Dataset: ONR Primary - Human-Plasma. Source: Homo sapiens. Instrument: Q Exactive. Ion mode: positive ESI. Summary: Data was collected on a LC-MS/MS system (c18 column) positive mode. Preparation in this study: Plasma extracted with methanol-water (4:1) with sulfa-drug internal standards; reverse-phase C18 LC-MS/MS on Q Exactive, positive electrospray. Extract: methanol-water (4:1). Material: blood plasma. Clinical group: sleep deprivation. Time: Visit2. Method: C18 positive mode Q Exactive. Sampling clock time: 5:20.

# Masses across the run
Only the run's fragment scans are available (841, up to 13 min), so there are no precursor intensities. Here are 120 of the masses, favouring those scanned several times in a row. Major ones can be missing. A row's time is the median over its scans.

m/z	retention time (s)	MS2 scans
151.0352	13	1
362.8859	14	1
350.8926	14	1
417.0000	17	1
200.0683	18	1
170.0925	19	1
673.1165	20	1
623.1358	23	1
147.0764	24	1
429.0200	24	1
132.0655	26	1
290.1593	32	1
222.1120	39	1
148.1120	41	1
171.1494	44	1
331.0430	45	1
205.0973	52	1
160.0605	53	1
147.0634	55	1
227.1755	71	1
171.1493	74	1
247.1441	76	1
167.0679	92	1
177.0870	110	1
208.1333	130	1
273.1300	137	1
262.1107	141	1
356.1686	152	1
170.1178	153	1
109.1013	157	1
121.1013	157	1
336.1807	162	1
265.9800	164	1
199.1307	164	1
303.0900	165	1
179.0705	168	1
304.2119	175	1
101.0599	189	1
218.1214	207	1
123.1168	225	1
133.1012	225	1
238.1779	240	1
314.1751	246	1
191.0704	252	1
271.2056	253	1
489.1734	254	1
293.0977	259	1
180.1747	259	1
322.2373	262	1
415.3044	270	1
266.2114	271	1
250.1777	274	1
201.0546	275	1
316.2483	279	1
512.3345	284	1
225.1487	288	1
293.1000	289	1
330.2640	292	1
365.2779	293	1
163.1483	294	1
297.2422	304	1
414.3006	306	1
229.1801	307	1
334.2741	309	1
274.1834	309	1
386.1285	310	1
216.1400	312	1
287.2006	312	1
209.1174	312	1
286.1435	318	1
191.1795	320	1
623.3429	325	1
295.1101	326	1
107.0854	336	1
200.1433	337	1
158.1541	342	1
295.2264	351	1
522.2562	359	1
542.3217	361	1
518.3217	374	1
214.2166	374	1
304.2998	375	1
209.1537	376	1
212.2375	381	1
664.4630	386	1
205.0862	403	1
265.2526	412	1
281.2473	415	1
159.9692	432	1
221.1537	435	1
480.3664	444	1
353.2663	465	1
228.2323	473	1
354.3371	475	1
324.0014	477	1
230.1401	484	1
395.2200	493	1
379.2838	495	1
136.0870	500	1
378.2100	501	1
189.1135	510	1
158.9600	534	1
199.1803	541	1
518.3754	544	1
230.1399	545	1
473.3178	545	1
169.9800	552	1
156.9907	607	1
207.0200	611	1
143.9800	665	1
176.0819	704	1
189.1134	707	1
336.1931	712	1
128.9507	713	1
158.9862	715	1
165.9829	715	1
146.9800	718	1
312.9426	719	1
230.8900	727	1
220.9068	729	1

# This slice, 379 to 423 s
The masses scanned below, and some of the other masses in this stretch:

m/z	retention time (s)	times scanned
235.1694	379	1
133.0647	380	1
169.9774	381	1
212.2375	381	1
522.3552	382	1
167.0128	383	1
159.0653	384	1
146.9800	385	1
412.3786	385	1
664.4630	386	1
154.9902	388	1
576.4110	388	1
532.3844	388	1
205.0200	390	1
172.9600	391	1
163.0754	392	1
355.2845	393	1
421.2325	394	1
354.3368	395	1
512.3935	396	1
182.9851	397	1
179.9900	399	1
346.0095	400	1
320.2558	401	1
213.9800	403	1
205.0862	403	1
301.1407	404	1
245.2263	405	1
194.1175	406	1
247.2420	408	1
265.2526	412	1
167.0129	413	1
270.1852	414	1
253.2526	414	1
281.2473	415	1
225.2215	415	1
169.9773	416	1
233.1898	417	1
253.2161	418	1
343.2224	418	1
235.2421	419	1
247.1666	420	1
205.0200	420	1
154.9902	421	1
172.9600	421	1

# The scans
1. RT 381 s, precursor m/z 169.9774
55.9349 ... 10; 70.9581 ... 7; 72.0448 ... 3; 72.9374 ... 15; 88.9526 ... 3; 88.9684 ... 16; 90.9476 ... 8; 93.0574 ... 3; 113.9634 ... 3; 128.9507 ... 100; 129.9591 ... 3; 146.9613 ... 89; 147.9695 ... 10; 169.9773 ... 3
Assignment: Reads as inorganic or metal-containing ion.

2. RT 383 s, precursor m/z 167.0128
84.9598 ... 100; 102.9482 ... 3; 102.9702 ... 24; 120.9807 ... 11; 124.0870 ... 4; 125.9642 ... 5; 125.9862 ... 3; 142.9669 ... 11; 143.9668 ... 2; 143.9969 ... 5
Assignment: Reads as inorganic or metal-containing ion.

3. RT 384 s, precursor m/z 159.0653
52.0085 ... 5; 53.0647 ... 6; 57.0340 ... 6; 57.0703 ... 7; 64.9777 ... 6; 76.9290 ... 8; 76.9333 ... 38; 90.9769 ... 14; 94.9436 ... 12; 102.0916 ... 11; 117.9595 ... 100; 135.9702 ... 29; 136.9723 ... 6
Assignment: Reads as inorganic or metal-containing ion.

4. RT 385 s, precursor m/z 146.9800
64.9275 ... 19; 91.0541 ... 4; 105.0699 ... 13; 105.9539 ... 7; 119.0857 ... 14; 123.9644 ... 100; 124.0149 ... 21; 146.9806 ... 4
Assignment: Reads as inorganic or metal-containing ion. This scan alone may not settle the call.

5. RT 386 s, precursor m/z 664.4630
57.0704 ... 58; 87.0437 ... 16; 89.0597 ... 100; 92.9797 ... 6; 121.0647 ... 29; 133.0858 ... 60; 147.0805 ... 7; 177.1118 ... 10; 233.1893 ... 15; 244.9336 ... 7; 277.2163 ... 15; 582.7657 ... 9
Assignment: C34H66NO11+; most likely C34H62O11 as [M+NH4]+. No structure assigned.
Ranked candidates for C34H62O11 [M+NH4]+:
Oxtoxynol-10, CC(C)(C)CC(C)(C)c1ccc(OCCOCCOCCOCCOCCOCCOCCOCCOCCOCCO)cc1, p=0.48
CCCCCCCCc1ccc(OCCOCCOCCOCCOCCOCCOCCOCCOCCOCCO)cc1, p=0.10
none of these, p=0.42
Fragment ions:
277.2163: C18H29O2+
233.1893: C16H25O+
177.1118: C8H17O4+
147.0805: C10H11O+
133.0858: C6H13O3+
121.0647: C8H9O+
89.0597: C4H9O2+
87.0437: C4H7O2+
57.0704: C4H9+

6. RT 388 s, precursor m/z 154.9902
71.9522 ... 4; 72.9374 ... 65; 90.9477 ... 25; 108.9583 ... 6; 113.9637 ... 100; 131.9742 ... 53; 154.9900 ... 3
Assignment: Reads as inorganic or metal-containing ion.

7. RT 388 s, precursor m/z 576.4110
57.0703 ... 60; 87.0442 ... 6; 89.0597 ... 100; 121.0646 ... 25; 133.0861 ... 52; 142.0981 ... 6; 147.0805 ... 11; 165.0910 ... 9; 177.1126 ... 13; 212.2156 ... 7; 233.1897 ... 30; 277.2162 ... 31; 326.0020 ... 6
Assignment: [M+NH4]+ of C30H54O9; best candidate, uncertain: Anapoe-X-114, CC(C)(C)CC(C)(C)c1ccc(OCCOCCOCCOCCOCCOCCOCCOCCO)cc1.
Ranked candidates for C30H54O9 [M+NH4]+:
Anapoe-X-114, CC(C)(C)CC(C)(C)c1ccc(OCCOCCOCCOCCOCCOCCOCCOCCO)cc1, p=0.52
CCCCCCCCc1ccc(OCCOCCOCCOCCOCCOCCOCCOCCO)cc1, p=0.11
none of these, p=0.37
Fragment ions:
277.2162: C18H29O2+
233.1897: C16H25O+
177.1126: C8H17O4+
165.0910: C10H13O2+
147.0805: C10H11O+
133.0861: C6H13O3+
121.0646: C8H9O+
89.0597: C4H9O2+
87.0442: C4H7O2+
57.0703: C4H9+

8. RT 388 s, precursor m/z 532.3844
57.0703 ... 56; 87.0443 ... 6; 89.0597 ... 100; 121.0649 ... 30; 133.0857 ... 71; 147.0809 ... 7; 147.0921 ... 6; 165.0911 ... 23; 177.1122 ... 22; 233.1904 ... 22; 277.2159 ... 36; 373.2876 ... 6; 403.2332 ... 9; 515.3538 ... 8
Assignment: [M+NH4]+ of C28H50O8, probably CC(C)(C)CC(C)(C)c1ccc(OCCOCCOCCOCCOCCOCCOCCO)cc1. Likely class: Benzene and substituted derivatives.
Ranked candidates for C28H50O8 [M+NH4]+:
CC(C)(C)CC(C)(C)c1ccc(OCCOCCOCCOCCOCCOCCOCCO)cc1, p=0.78
none of these, p=0.22
Fragment ions:
403.2332: C20H35O8+ (C8H19N lost)
277.2159: C18H29O2+
233.1904: C16H25O+
165.0911: C10H13O2+
147.0809: C10H11O+
121.0649: C8H9O+
87.0443: C4H7O2+
57.0703: C4H9+

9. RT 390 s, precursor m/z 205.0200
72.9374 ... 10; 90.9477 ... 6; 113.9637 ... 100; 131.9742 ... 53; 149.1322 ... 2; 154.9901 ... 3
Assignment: Reads as inorganic or metal-containing ion.

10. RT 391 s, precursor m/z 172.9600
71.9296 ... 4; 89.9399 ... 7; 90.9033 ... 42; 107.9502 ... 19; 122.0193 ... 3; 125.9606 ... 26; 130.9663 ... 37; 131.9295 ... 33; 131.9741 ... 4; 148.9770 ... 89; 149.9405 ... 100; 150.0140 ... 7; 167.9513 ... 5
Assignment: Reads as inorganic or metal-containing ion.

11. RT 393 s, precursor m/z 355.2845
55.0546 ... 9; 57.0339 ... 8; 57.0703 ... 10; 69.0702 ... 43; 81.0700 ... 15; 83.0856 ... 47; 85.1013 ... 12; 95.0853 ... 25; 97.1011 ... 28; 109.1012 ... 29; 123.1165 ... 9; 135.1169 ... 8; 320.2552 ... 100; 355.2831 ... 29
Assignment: Best ion formula, uncertain: C21H39O4+.
Fragment ions:
355.2831: C21H39O4+ precursor
135.1169: C10H15+
123.1165: C9H15+
109.1012: C8H13+
97.1011: C7H13+
95.0853: C7H11+
85.1013: C6H13+
83.0856: C6H11+
81.0700: C6H9+
69.0702: C5H9+
57.0703: C4H9+
57.0339: C3H5O+
55.0546: C4H7+

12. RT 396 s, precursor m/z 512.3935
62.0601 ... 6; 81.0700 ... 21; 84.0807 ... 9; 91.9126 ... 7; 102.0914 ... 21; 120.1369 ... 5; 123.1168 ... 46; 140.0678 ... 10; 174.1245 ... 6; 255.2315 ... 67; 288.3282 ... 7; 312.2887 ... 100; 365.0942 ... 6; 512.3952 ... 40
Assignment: C29H54NO6+; most likely C29H53NO6 as [M+H]+. No structure assigned.
Ranked candidates for C29H53NO6 [M+H]+:
CCCCCCCCCCCCCC(=O)OCCN1C(C)(C)CC(OC(=O)CCC(=O)O)CC1(C)C (in silico), p=0.17
none of these, p=0.83
Fragment ions:
512.3952: C29H54NO6+ precursor
312.2887: C19H38NO2+
255.2315: C16H31O2+
123.1168: C9H15+
102.0914: C5H12NO+
84.0807: C5H10N+
81.0700: C6H9+
62.0601: C2H8NO+

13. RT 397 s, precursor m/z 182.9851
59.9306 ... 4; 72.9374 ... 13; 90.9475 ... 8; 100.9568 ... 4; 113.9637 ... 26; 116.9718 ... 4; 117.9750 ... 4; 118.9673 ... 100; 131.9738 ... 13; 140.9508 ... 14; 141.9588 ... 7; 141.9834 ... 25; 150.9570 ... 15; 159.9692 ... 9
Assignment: Reads as inorganic or metal-containing ion.

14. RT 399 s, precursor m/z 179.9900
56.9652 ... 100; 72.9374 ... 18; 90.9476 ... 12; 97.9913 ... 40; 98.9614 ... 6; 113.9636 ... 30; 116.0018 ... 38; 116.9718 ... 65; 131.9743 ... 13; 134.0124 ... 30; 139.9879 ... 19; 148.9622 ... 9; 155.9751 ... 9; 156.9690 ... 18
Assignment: Reads as inorganic or metal-containing ion.

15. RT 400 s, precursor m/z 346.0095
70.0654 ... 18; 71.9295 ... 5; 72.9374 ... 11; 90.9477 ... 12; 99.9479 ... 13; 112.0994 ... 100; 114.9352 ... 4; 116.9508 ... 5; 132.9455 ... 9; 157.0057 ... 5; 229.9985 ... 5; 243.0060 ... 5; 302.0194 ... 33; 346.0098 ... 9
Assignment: Losses from the precursor: CO2 to 302.0194. Low-mass fragments fit 70.0654 C4H8N+. Often a marker: 70.0654 (proline immonium); isomers are possible.

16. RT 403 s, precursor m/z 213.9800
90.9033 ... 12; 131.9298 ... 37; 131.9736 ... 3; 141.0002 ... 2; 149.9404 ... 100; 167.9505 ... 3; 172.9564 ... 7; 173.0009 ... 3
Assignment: Reads as inorganic or metal-containing ion.

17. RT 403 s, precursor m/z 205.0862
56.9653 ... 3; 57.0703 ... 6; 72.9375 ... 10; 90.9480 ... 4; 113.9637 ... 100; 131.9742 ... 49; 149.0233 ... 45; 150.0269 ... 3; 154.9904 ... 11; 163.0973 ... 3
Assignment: Ion formula C12H13O3+; adduct and structure open. This scan alone may not settle the call. Some main peaks are unassigned, so the spectrum may be mixed.

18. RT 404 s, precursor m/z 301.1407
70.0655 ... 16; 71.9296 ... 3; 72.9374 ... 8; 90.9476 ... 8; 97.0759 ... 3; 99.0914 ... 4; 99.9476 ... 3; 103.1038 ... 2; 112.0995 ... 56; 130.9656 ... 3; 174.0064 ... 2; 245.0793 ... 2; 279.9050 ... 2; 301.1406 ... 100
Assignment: Low-mass fragments fit 99.0914 C5H11N2+, 70.0655 C4H8N+. Often a marker: 70.0655 (proline immonium); isomers are possible. Ranked ion formulas (unconfirmed): C14H17N6O2+, score 0.41.

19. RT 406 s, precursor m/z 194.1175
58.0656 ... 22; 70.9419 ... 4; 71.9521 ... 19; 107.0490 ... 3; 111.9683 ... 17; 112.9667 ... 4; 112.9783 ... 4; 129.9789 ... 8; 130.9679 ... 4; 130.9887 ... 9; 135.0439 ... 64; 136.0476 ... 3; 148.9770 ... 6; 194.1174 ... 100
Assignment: [M]+ of C11H16NO2; best candidate, uncertain: (4-carboxyphenyl)methyl-trimethylazanium, C[N+](C)(C)Cc1ccc(C(=O)O)cc1.
Ranked candidates for C11H16NO2 [M]+:
(4-carboxyphenyl)methyl-trimethylazanium, C[N+](C)(C)Cc1ccc(C(=O)O)cc1, p=0.53
none of these, p=0.47
Fragment ions:
194.1174: C11H16NO2+ precursor
135.0439: C8H7O2+ (C3H9N lost)
107.0490: C7H7O+ (C4H9NO lost)
58.0656: C3H8N+ (C8H8O2 lost)

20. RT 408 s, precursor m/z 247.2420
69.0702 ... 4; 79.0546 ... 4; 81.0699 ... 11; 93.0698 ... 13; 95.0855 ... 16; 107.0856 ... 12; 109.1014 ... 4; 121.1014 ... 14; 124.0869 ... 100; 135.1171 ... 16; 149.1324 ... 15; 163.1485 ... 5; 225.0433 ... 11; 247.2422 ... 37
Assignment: Ion formula C18H31+; adduct and structure open.

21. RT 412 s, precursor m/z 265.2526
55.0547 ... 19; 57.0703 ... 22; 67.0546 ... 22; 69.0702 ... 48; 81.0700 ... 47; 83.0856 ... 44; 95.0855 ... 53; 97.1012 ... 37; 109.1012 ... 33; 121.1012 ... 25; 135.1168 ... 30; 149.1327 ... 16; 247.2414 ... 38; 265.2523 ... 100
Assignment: Lipid FA 18:1 (C18H34O2, [M+H-H2O]+), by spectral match. (fatty acid).
Fragment ions:
265.2523: C18H33O+ precursor
247.2414: C18H31+ (H2O lost)
149.1327: C11H17+ (C7H16O lost)
135.1168: C10H15+ (C8H18O lost)
121.1012: C9H13+ (C9H20O lost)
109.1012: C8H13+ (C10H20O lost)
97.1012: C7H13+ (C11H20O lost)
95.0855: C7H11+ (C11H22O lost)
83.0856: C6H11+ (C12H22O lost)
81.0700: C6H9+ (C12H24O lost)
69.0702: C5H9+ (C13H24O lost)
67.0546: C5H7+ (C13H26O lost)
57.0703: C4H9+
55.0547: C4H7+

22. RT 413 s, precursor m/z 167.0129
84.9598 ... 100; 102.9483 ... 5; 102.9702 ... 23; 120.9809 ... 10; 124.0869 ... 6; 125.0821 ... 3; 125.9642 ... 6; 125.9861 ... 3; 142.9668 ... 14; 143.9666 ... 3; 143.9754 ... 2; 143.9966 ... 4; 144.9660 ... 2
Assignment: Reads as inorganic or metal-containing ion.

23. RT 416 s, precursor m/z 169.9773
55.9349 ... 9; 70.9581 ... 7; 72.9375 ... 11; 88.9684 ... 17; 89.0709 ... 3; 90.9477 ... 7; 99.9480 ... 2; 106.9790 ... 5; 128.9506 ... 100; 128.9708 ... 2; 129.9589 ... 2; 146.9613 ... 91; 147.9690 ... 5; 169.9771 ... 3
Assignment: Reads as inorganic or metal-containing ion.

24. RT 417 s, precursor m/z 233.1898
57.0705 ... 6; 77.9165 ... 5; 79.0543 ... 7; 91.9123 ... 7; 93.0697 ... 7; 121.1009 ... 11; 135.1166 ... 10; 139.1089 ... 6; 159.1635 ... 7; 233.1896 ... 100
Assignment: C16H25O+; most likely C16H24O as [M+H]+. No structure assigned.
Ranked candidates for C16H24O [M+H]+:
1-(2,6,6-Trimethyl-2-cyclohexen-1-yl)-1,6-heptadien-3-one, C=CCCC(=O)C=CC1C(C)=CCCC1(C)C, p=0.46
9,13-dimethyltetradeca-1,6,9,12-tetraen-5-one, C=CCCC(=O)C=CCC(C)=CCC=C(C)C, p=0.10
9,13-dimethyltetradeca-1,6,9,10-tetraen-5-one, C=CCCC(=O)C=CCC(C)=C=CCC(C)C, p=0.05
4-(1-adamantyl)cyclohexan-1-one, O=C1CCC(C23CC4CC(CC(C4)C2)C3)CC1, p=0.05
none of these, p=0.34
Fragment ions:
233.1896: C16H25O+ precursor
135.1166: C10H15+ (C6H10O lost)
121.1009: C9H13+ (C7H12O lost)
93.0697: C7H9+ (C9H16O lost)
79.0543: C6H7+ (C10H18O lost)
57.0705: C4H9+ (C12H16O lost)

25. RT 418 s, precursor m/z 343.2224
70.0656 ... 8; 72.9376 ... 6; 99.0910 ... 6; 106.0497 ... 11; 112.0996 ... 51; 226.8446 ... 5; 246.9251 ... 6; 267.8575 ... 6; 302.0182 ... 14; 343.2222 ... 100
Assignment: Low-mass fragments fit 106.0497 C3H8NO3+, 70.0656 C4H8N+. Ranked ion formulas (unconfirmed): C17H31N2O5+, score 0.26.

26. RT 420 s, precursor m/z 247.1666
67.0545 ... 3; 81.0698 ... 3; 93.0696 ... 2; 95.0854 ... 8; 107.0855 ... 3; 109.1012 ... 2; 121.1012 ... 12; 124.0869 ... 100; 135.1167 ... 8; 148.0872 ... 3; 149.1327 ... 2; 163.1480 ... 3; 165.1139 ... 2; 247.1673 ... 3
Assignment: Ion formula C12H19N6+; adduct and structure open.
Fragment ions:
247.1673: C12H19N6+ precursor
124.0869: C6H10N3+ (C6H9N3 lost)
95.0854: C7H11+ (C5H8N6 lost)

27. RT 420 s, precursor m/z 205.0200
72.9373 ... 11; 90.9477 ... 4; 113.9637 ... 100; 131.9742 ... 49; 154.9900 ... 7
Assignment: Reads as inorganic or metal-containing ion.

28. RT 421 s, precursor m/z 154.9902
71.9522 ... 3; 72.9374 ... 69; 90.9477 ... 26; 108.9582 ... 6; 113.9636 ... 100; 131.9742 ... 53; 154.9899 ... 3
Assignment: Reads as inorganic or metal-containing ion.

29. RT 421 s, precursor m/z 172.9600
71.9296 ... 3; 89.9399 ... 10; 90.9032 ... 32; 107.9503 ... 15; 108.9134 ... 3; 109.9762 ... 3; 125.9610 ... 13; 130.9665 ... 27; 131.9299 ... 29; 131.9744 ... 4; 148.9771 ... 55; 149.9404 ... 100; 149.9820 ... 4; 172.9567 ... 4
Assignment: Reads as inorganic or metal-containing ion.

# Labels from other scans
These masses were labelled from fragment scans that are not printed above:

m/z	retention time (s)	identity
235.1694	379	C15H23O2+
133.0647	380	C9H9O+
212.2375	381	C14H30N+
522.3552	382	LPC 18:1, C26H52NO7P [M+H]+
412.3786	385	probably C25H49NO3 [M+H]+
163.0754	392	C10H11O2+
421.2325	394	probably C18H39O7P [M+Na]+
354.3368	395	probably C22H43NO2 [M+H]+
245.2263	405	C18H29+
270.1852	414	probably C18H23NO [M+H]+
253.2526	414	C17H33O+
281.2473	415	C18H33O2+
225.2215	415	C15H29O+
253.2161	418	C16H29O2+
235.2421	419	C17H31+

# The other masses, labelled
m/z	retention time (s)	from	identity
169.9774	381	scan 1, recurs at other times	probably an inorganic or metal-containing ion (perhaps background, or a peak's tail)
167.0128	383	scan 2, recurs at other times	probably an inorganic or metal-containing ion (perhaps background, or a peak's tail)
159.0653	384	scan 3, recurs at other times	probably an inorganic or metal-containing ion (perhaps background, or a peak's tail)
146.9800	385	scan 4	probably an inorganic or metal-containing ion
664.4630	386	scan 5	probably C34H62O11 [M+NH4]+
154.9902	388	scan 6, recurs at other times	probably an inorganic or metal-containing ion (perhaps background, or a peak's tail)
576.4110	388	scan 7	tentatively Anapoe-X-114, C30H54O9 [M+NH4]+, usually a lab contaminant
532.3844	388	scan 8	likely CC(C)(C)CC(C)(C)c1ccc(OCCOCCOCCOCCOCCOCCOCCO)cc1, C28H50O8 [M+NH4]+, usually a lab contaminant
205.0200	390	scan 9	probably an inorganic or metal-containing ion
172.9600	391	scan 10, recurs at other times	probably an inorganic or metal-containing ion (perhaps background, or a peak's tail)
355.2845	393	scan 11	tentatively C21H39O4+
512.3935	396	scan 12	probably C29H53NO6 [M+H]+
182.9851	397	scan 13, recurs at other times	probably an inorganic or metal-containing ion (perhaps background, or a peak's tail)
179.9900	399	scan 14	probably an inorganic or metal-containing ion
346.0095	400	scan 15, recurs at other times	unassigned (perhaps background, or a peak's tail)
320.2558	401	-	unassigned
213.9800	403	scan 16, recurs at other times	probably an inorganic or metal-containing ion (perhaps background, or a peak's tail)
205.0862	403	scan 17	probably C12H13O3+ (the spectrum may be mixed)
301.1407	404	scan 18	unassigned
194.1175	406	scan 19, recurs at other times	tentatively (4-carboxyphenyl)methyl-trimethylazanium, C11H16NO2 [M]+, usually a lab contaminant (perhaps background, or a peak's tail)
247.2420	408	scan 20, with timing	probably [M+H-2H2O]+ of the molecule that gives 265.2526 (putatively FA 18:1)
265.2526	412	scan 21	putatively FA 18:1, C18H34O2 [M+H-H2O]+
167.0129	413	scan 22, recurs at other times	probably an inorganic or metal-containing ion (perhaps background, or a peak's tail)
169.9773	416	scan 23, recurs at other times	probably an inorganic or metal-containing ion (perhaps background, or a peak's tail)
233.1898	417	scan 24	probably C16H24O [M+H]+
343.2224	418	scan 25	unassigned
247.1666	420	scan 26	C12H19N6+
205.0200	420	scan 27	probably an inorganic or metal-containing ion
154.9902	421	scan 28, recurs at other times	probably an inorganic or metal-containing ion (perhaps background, or a peak's tail)
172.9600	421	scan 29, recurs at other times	probably an inorganic or metal-containing ion (perhaps background, or a peak's tail)

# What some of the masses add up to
- At 412 s, 2 masses probably come from one molecule, putatively FA 18:1 (C18H34O2): 265.2526 [M+H-H2O]+ and 247.2420 [M+H-2H2O]+.